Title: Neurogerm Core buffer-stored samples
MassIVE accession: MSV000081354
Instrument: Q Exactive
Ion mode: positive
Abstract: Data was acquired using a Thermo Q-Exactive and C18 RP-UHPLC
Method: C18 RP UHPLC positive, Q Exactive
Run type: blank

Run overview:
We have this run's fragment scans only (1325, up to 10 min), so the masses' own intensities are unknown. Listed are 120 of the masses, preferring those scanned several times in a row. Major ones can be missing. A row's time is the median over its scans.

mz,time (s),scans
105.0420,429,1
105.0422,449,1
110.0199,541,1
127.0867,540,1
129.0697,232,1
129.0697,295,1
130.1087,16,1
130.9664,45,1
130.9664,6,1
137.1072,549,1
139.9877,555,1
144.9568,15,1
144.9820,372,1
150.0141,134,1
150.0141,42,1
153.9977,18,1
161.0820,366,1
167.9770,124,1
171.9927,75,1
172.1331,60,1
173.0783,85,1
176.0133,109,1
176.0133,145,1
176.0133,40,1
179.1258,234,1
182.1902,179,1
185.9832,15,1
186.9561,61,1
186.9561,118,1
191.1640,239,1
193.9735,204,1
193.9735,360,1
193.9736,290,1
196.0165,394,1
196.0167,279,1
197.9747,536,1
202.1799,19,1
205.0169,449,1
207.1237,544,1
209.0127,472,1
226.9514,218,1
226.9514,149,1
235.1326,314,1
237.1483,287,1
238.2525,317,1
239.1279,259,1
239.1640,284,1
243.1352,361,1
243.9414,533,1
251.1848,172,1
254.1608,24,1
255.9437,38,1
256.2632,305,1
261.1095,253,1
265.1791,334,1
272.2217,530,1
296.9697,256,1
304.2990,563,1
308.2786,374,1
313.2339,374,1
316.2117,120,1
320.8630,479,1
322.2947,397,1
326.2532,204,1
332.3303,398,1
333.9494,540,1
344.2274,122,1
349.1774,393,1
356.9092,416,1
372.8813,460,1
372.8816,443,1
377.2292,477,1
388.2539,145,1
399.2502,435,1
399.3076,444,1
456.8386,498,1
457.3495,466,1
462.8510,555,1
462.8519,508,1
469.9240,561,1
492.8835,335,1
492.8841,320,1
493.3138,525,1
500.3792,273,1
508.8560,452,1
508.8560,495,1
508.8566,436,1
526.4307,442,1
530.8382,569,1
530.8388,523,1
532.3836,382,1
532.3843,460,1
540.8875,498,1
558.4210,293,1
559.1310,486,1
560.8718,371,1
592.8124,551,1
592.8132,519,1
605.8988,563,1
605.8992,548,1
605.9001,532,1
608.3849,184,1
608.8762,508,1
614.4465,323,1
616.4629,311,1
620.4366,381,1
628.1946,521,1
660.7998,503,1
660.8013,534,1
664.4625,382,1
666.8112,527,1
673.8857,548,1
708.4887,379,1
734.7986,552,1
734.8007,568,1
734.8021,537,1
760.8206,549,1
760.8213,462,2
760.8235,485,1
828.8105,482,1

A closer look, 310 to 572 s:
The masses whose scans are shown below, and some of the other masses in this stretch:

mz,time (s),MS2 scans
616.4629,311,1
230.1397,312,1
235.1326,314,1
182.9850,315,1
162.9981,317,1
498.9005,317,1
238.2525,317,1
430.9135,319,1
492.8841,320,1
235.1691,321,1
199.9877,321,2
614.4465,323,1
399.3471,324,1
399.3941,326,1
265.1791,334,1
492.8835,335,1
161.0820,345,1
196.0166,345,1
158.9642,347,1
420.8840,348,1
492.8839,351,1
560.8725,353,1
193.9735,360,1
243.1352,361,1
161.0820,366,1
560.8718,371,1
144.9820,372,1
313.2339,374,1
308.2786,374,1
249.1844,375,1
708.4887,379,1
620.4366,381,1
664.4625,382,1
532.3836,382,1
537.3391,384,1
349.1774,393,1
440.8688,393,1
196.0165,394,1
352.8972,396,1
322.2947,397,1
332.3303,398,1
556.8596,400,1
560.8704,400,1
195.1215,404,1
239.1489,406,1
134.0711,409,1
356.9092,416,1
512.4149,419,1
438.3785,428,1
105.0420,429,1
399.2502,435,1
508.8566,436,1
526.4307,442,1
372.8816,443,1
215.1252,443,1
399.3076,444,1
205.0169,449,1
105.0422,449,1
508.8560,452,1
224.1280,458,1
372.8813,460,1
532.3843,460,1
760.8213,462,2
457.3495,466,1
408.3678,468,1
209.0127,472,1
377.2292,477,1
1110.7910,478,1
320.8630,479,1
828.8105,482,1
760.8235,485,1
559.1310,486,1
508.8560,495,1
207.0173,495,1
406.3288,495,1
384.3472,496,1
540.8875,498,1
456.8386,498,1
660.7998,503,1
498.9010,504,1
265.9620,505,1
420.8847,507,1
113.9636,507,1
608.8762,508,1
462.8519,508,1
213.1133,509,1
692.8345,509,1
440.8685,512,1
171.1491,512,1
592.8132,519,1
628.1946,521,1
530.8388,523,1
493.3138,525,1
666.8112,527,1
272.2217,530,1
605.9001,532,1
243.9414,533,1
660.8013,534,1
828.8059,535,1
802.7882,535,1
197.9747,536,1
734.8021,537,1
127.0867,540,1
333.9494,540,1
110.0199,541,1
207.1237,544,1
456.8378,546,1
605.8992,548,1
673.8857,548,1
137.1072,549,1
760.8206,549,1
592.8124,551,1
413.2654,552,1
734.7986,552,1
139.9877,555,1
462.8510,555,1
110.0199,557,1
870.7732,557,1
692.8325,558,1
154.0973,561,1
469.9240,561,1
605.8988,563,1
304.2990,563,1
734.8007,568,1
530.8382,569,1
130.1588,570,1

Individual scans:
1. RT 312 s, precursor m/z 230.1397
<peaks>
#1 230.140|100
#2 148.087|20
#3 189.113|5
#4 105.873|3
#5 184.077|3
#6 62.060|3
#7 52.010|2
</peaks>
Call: C12H16N5+; most likely C12H15N5 as [M+H]+. No structure assigned. A better scan would help confirm this. (p = 0.87).
Chance of each structure for C12H15N5 [M+H]+: Cc1cc(Nc2cc(C)nc(C)n2)nc(C)n1: 29% | something else: 71%
Peak assignments: m/z 148.087 C8H10N3+ (loss of C4H6N2) | m/z 189.113 C10H13N4+ (loss of C2H3N) | m/z 230.140 C12H16N5+ (precursor)

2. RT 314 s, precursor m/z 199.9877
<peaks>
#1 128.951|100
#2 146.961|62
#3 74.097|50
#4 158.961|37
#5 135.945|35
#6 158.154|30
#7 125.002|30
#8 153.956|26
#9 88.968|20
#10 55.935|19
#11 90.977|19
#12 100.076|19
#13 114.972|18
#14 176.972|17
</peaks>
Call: Probably not a sample metabolite as such: iron adduct ion, FeC5H8N2O3+. (p = 0.93)

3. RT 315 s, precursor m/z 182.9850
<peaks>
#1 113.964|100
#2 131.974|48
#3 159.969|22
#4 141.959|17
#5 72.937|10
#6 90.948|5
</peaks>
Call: Likely inorganic or metal-containing ion. (p = 0.80)

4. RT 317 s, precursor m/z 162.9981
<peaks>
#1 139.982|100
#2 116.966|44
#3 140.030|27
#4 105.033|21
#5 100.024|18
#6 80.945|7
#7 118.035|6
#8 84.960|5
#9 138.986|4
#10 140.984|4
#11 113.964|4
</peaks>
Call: Likely inorganic or metal-containing ion. A better scan would help confirm this. (p = 0.78)

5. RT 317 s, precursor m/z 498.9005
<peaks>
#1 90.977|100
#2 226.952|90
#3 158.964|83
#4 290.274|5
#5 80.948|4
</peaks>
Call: Likely salt cluster ion. (p = 0.96)

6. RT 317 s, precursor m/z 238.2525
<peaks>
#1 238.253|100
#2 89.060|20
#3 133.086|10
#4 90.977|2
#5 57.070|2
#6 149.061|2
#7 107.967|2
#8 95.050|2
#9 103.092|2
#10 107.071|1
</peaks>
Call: Best ion formula, uncertain: C16H32N+. A better scan would help confirm this.

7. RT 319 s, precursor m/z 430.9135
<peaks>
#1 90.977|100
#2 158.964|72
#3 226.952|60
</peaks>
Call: Likely salt cluster ion. (p = 0.84)

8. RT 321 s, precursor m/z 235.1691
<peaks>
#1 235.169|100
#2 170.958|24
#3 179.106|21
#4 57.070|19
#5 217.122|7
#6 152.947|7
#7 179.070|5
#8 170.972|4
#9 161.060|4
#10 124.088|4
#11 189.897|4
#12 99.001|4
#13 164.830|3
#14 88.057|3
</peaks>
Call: The ion is C15H23O2+. A better scan would help confirm this.

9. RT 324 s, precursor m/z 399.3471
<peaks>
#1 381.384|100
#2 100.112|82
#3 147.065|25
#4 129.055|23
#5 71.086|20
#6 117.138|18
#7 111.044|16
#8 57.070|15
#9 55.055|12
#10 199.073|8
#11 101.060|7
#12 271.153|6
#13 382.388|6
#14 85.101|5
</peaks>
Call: C24H47O4+; most likely C24H46O4 as [M+H]+. No structure assigned. Some main peaks are unassigned, so the spectrum may be mixed.

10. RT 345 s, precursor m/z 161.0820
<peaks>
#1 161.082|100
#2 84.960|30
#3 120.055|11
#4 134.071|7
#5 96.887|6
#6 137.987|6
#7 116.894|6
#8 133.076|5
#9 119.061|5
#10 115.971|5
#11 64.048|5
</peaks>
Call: Best ion formula, uncertain: C8H9N4+. The call may need more than this one scan.

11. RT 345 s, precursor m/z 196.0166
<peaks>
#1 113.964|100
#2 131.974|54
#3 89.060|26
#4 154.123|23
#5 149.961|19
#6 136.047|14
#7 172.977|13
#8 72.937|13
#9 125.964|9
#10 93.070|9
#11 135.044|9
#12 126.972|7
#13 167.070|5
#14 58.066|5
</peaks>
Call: Likely inorganic or metal-containing ion. (p = 0.80)

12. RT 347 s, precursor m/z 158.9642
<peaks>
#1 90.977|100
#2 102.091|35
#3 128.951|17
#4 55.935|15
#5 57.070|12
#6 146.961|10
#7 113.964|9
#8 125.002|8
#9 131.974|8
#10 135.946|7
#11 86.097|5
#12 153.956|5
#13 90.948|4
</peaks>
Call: Likely salt cluster ion. A better scan would help confirm this. (p = 0.78)

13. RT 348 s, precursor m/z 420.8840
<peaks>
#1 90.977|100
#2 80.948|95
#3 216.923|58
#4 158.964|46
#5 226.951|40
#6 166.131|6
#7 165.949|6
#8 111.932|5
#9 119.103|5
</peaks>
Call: Likely inorganic or metal-containing ion. (p = 0.80)

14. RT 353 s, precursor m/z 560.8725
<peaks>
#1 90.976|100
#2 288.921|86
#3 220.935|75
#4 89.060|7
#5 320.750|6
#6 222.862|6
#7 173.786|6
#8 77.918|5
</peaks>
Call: Likely inorganic or metal-containing ion. (p = 0.80)

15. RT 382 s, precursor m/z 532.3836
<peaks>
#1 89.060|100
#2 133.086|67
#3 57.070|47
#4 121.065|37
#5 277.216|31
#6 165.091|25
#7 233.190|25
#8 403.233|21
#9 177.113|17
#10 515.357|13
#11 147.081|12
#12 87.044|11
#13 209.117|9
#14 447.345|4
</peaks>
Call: [M+NH4]+ of C28H50O8, probably CC(C)(C)CC(C)(C)c1ccc(OCCOCCOCCOCCOCCOCCOCCO)cc1. (p = 0.78). Likely class: Benzene and substituted derivatives.
Chance of each structure for C28H50O8 [M+NH4]+: CC(C)(C)CC(C)(C)c1ccc(OCCOCCOCCOCCOCCOCCOCCO)cc1: 78% | something else: 22%
Peak assignments: m/z 57.070 C4H9+ from *C(C)(C)C | m/z 87.044 C4H7O2+ | m/z 121.065 C8H9O+ | m/z 147.081 C10H11O+ | m/z 165.091 C10H13O2+ | m/z 209.117 C12H17O3+ | m/z 233.190 C16H25O+ from *CCOc1ccc(C(C)(C)CC(C)(C)C)cc1 | m/z 277.216 C18H29O2+ from *CCOCCOc1ccc(C(C)(C)CC(C)(C)C)cc1 | m/z 403.233 C20H35O8+ from *c1ccc(OCCOCCOCCOCCOCCOCCOCCO)cc1 | m/z 515.357 C28H51O8+ (loss of NH3)

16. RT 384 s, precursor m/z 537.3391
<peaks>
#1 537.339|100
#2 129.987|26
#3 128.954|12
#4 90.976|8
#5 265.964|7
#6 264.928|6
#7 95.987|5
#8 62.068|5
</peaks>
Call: Comes out with scan 15, and together they fit one molecule, C28H50O8, as [M+NH4]+ there and [M+Na]+ here. The ion is then C28H50NaO8+.

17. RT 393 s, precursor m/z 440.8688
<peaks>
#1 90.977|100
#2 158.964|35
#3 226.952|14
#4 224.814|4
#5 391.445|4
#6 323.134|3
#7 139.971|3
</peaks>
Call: Likely inorganic or metal-containing ion. (p = 0.80)

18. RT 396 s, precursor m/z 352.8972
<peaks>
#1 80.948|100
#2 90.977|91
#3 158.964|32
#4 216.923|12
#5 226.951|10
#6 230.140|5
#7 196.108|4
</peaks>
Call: Likely inorganic or metal-containing ion. (p = 0.80)

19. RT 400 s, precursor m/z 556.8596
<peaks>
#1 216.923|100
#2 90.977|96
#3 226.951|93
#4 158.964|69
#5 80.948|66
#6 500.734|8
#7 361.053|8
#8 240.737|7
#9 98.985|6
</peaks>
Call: Likely inorganic or metal-containing ion. (p = 0.80)

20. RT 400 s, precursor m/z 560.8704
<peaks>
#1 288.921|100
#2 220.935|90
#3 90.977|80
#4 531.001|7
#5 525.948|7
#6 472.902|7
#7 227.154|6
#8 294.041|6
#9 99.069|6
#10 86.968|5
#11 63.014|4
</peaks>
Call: Likely inorganic or metal-containing ion. (p = 0.80)

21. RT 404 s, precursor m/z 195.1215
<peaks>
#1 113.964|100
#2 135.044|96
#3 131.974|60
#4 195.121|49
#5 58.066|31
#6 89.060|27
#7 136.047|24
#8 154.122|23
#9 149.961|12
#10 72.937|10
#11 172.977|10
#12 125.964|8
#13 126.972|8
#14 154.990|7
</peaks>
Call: Best ion formula, uncertain: C11H16NO2+. What was isolated is the M+1 isotope of that ion.

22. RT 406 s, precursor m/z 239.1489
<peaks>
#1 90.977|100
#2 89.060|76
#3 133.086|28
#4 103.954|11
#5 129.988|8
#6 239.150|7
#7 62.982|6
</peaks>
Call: Best ion formula, uncertain: C10H23O6+. A better scan would help confirm this. Some main peaks are unassigned, so the spectrum may be mixed.

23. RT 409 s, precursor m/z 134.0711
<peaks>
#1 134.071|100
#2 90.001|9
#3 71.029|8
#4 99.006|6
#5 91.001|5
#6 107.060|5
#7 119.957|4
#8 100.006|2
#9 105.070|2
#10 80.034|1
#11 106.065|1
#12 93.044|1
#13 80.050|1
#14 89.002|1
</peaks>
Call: Best ion formula, uncertain: C7H8N3+. A better scan would help confirm this.

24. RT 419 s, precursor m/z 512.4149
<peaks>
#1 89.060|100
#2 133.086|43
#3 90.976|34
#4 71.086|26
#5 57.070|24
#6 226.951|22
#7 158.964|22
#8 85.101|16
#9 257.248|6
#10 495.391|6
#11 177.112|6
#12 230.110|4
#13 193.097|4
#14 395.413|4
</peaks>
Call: [M+NH4]+ of C26H54O8; a weak lead is Dodecylheptaglycol, CCCCCCCCCCCCOCCOCCOCCOCCOCCOCCOCCO or something close to it. (p = 0.54). Likely class: Organooxygen compounds.
Peak assignments: m/z 57.070 C4H9+ | m/z 71.086 C5H11+ | m/z 85.101 C6H13+ | m/z 89.060 C4H9O2+ | m/z 133.086 C6H13O3+ | m/z 177.112 C8H17O4+ | m/z 257.248 C16H33O2+ | m/z 495.391 C26H55O8+ (loss of NH3)

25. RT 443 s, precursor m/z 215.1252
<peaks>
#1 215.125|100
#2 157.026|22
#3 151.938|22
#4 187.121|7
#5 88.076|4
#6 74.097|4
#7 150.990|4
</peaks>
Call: No confident match or formula.

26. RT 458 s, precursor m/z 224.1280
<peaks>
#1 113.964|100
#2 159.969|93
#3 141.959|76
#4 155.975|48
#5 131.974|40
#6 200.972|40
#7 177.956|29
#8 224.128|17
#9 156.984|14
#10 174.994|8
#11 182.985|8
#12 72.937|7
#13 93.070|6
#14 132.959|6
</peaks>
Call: Best ion formula, uncertain: C12H18NO3+. The call may need more than this one scan. Some main peaks are unassigned, so the spectrum may be mixed.

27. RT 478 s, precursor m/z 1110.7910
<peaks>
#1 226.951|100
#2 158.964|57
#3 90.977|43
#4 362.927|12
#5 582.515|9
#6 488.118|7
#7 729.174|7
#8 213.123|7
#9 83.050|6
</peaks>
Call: Likely salt cluster ion. (p = 0.89)

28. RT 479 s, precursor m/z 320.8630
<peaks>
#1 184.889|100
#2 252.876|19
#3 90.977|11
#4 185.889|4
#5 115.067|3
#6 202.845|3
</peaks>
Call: Likely inorganic or metal-containing ion. (p = 0.80)

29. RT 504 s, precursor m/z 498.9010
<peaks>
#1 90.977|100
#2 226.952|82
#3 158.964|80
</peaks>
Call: Likely salt cluster ion. (p = 0.96)

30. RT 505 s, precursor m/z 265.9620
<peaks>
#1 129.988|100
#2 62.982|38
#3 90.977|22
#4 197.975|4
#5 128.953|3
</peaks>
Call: Likely inorganic or metal-containing ion. (p = 0.80)

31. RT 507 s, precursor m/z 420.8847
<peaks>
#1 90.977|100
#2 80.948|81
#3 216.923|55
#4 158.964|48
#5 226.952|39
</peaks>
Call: Likely inorganic or metal-containing ion. (p = 0.80)

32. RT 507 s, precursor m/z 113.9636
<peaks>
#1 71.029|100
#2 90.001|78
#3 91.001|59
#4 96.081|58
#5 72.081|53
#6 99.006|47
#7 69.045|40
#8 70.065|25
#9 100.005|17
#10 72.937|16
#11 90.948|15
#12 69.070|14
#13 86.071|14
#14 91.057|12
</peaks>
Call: Probably not a sample metabolite as such: iron adduct ion, FeC2H4NO+. A better scan would help confirm this. (p = 0.95)

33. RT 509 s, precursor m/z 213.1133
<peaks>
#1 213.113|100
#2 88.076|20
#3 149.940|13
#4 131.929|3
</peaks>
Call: Best ion formula, uncertain: C12H13N4+. Another ion of the same compound would help confirm this.

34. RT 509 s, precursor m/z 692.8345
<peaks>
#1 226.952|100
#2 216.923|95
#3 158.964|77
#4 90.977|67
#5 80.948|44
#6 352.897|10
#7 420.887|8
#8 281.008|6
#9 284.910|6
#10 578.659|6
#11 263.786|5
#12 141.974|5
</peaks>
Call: Likely inorganic or metal-containing ion. (p = 0.80)

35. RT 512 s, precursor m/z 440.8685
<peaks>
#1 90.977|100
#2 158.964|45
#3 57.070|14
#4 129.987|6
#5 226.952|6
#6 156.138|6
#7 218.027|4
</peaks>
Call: Likely inorganic or metal-containing ion. (p = 0.80)

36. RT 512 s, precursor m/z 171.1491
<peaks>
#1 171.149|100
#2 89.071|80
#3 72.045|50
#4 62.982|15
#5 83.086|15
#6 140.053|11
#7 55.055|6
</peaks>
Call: [M+H]+ of C9H18N2O, probably 3-Cyclohexyl-1,1-dimethylurea, CN(C)C(=O)NC1CCCCC1. (p = 0.72).
Chance of each structure for C9H18N2O [M+H]+: 3-Cyclohexyl-1,1-dimethylurea, CN(C)C(=O)NC1CCCCC1: 72% | something else: 28%
Peak assignments: m/z 55.055 C4H7+ | m/z 72.045 C3H6NO+ (loss of C6H13N) | m/z 83.086 C6H11+ from *C1CCCCC1 | m/z 89.071 C3H9N2O+ (loss of C6H10) | m/z 171.149 C9H19N2O+ (precursor)

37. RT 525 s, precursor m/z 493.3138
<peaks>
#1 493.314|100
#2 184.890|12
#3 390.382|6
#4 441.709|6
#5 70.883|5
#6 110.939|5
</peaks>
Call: Best ion formula, uncertain: C26H46NaO7+. Another ion of the same compound would help confirm this.

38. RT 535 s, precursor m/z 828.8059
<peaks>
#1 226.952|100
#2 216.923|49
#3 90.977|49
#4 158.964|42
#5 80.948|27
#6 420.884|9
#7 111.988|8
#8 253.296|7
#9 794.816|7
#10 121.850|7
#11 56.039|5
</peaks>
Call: Probably not a sample metabolite as such: salt cluster ion, C11H11O22ClNa13+. (p = 0.81)

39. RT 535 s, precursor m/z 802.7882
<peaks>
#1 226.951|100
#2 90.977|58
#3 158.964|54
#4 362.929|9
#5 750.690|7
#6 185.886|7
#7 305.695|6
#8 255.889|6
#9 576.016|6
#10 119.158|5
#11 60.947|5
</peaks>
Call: Probably not a sample metabolite as such: salt cluster ion, C9H13O20Cl2Na11K+. (p = 0.70)

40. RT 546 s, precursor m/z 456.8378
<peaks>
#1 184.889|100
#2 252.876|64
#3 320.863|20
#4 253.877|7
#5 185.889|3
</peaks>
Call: Likely inorganic or metal-containing ion. (p = 0.80)

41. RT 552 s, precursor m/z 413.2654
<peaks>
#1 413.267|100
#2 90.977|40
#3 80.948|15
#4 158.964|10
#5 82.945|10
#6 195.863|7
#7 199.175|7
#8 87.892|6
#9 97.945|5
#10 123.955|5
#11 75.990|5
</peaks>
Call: Best ion formula, uncertain: C24H38NaO4+.

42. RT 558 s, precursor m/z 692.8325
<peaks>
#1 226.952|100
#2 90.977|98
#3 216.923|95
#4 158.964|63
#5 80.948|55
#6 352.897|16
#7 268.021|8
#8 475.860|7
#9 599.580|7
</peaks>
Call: Likely inorganic or metal-containing ion. (p = 0.80)

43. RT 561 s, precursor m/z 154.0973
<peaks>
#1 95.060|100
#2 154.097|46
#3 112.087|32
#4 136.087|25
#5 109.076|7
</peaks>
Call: [M+H]+ of C7H11N3O; a weak lead is N-Acetylhistamine, CC(=O)NCCc1c[nH]cn1 or something close to it. (p = 0.56).
Chance of each structure for C7H11N3O [M+H]+: N-Acetylhistamine, CC(=O)NCCc1c[nH]cn1: 48% | something else: 52%
Peak assignments: m/z 95.060 C5H7N2+ (loss of C2H5NO) | m/z 109.076 C6H9N2+ (loss of CH3NO) | m/z 112.087 C5H10N3+ (loss of C2H2O) | m/z 136.087 C7H10N3+ (loss of H2O) | m/z 154.097 C7H12N3O+ (precursor)

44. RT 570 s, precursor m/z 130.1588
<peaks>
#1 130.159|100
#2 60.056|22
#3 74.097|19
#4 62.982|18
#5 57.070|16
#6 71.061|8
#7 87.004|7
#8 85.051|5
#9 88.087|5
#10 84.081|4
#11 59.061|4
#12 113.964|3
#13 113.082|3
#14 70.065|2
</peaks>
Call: The ion is C8H20N+.

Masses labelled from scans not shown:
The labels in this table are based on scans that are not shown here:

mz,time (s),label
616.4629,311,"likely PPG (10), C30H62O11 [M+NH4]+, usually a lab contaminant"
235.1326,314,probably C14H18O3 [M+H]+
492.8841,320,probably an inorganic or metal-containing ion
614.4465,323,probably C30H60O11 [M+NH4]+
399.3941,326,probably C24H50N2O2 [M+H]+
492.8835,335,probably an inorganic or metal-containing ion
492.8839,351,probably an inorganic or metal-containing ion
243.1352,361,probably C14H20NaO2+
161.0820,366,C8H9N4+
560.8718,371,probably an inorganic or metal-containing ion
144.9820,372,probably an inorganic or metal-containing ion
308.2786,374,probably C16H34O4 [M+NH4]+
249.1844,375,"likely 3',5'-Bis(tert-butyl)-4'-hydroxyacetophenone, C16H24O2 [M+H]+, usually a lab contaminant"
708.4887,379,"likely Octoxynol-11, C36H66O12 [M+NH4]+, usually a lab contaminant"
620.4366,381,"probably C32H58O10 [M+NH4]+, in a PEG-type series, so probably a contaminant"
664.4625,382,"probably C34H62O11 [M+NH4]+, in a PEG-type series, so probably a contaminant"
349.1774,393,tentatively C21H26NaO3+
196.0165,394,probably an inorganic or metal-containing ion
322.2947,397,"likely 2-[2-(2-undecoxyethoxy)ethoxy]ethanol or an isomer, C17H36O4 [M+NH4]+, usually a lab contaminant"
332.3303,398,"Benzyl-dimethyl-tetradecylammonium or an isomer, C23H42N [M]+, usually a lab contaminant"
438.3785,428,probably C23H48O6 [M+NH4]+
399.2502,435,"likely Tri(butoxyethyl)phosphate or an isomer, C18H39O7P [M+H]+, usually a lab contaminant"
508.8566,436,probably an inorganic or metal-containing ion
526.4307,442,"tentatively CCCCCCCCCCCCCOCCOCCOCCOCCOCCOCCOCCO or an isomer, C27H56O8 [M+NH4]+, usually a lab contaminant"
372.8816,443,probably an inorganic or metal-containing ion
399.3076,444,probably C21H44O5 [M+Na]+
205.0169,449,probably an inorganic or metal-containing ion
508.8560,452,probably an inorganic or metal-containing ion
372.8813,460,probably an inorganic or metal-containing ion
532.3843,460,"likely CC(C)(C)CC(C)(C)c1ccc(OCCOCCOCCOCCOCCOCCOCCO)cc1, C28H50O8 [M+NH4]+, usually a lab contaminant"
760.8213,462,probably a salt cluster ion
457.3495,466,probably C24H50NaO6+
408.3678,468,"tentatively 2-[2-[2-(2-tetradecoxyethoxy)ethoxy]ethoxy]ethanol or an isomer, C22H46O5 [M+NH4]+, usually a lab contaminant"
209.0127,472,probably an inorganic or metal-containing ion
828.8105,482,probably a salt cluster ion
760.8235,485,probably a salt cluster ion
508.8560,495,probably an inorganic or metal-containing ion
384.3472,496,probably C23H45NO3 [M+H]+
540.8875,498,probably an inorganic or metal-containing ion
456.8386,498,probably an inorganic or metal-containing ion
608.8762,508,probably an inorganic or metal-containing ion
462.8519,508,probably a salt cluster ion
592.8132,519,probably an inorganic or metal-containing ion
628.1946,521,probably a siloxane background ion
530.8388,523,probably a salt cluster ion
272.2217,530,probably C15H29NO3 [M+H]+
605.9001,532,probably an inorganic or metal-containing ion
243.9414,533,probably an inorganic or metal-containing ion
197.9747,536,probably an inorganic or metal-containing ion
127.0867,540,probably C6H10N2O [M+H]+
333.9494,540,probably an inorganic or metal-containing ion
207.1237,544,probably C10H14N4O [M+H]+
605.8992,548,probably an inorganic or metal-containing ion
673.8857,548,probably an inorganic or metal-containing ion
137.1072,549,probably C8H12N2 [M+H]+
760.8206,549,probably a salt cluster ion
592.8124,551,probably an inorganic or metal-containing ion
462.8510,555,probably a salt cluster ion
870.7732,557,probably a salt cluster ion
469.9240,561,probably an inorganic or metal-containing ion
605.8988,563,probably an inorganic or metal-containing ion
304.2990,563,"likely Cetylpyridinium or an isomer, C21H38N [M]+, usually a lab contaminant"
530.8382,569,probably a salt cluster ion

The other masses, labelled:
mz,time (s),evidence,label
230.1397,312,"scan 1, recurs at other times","probably C12H15N5 [M+H]+ (perhaps background, or a peak's tail)"
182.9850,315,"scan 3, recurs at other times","probably an inorganic or metal-containing ion (perhaps background, or a peak's tail)"
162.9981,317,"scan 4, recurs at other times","probably an inorganic or metal-containing ion (perhaps background, or a peak's tail)"
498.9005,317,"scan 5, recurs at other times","probably a salt cluster ion (perhaps background, or a peak's tail)"
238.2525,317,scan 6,tentatively C16H32N+
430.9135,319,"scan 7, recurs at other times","probably a salt cluster ion (perhaps background, or a peak's tail)"
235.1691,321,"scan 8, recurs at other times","probably C15H23O2+ (perhaps background, or a peak's tail)"
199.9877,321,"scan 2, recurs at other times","probably an iron adduct ion (perhaps background, or a peak's tail)"
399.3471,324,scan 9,probably C24H46O4 [M+H]+ (the spectrum may be mixed)
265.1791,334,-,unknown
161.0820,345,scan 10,tentatively C8H9N4+
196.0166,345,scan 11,probably an inorganic or metal-containing ion
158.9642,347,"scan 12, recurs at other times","probably a salt cluster ion (perhaps background, or a peak's tail)"
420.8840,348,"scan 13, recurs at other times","probably an inorganic or metal-containing ion (perhaps background, or a peak's tail)"
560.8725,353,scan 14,probably an inorganic or metal-containing ion
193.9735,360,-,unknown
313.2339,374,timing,probably [M+Na]+ of the molecule that gives 308.2786 (C16H34O4)
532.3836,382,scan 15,"likely CC(C)(C)CC(C)(C)c1ccc(OCCOCCOCCOCCOCCOCCOCCO)cc1, C28H50O8 [M+NH4]+, usually a lab contaminant"
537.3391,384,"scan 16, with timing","probably [M+Na]+ of the molecule that gives 532.3836 (C28H50O8), usually a lab contaminant"
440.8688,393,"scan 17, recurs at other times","probably an inorganic or metal-containing ion (perhaps background, or a peak's tail)"
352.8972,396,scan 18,probably an inorganic or metal-containing ion
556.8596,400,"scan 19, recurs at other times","probably an inorganic or metal-containing ion (perhaps background, or a peak's tail)"
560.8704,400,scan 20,probably an inorganic or metal-containing ion
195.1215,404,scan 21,perhaps an isotope peak of C11H16NO2+
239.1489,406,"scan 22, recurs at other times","tentatively C10H23O6+ (the spectrum may be mixed) (perhaps background, or a peak's tail)"
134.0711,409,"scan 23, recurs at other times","tentatively C7H8N3+ (perhaps background, or a peak's tail)"
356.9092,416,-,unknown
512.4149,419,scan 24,"tentatively Dodecylheptaglycol or an isomer, C26H54O8 [M+NH4]+, usually a lab contaminant"
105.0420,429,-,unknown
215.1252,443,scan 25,unknown
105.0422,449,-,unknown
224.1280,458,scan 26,tentatively C12H18NO3+ (the spectrum may be mixed)
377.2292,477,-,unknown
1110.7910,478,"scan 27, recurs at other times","probably a salt cluster ion (perhaps background, or a peak's tail)"
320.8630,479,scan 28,probably an inorganic or metal-containing ion
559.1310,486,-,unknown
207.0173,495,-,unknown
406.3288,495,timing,probably [M+Na]+ of the molecule that gives 384.3472 (C23H45NO3)
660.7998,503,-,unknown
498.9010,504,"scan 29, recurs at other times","probably a salt cluster ion (perhaps background, or a peak's tail)"
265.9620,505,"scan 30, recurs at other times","probably an inorganic or metal-containing ion (perhaps background, or a peak's tail)"
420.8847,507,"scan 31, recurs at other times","probably an inorganic or metal-containing ion (perhaps background, or a peak's tail)"
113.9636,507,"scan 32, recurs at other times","probably an iron adduct ion (perhaps background, or a peak's tail)"
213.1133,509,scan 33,tentatively C12H13N4+
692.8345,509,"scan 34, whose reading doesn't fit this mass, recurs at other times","unknown (perhaps background, or a peak's tail)"
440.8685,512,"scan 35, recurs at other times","probably an inorganic or metal-containing ion (perhaps background, or a peak's tail)"
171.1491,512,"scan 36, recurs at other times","likely 3-Cyclohexyl-1,1-dimethylurea, C9H18N2O [M+H]+ (perhaps background, or a peak's tail)"
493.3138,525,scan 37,tentatively C26H46NaO7+
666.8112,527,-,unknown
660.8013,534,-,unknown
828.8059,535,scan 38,probably a salt cluster ion
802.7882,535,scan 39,probably a salt cluster ion
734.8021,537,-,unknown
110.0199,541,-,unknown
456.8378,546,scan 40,probably an inorganic or metal-containing ion
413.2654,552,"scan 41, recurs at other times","tentatively C24H38NaO4+ (perhaps background, or a peak's tail)"
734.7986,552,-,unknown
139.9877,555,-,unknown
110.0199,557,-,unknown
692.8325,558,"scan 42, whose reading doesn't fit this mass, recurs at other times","unknown (perhaps background, or a peak's tail)"
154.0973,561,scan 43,"tentatively N-Acetylhistamine or an isomer, C7H11N3O [M+H]+"
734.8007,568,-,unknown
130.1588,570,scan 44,probably C8H20N+

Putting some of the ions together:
- At 374 s, 2 masses probably come from one molecule, C16H34O4: 308.2786 [M+NH4]+ and 313.2339 [M+Na]+.
- At 382 s, 2 masses probably come from one molecule, likely CC(C)(C)CC(C)(C)c1ccc(OCCOCCOCCOCCOCCOCCOCCO)cc1 (C28H50O8), usually a lab contaminant: 532.3836 [M+NH4]+ and 537.3391 [M+Na]+.
- At 496 s, 2 masses probably come from one molecule, C23H45NO3: 384.3472 [M+H]+ and 406.3288 [M+Na]+.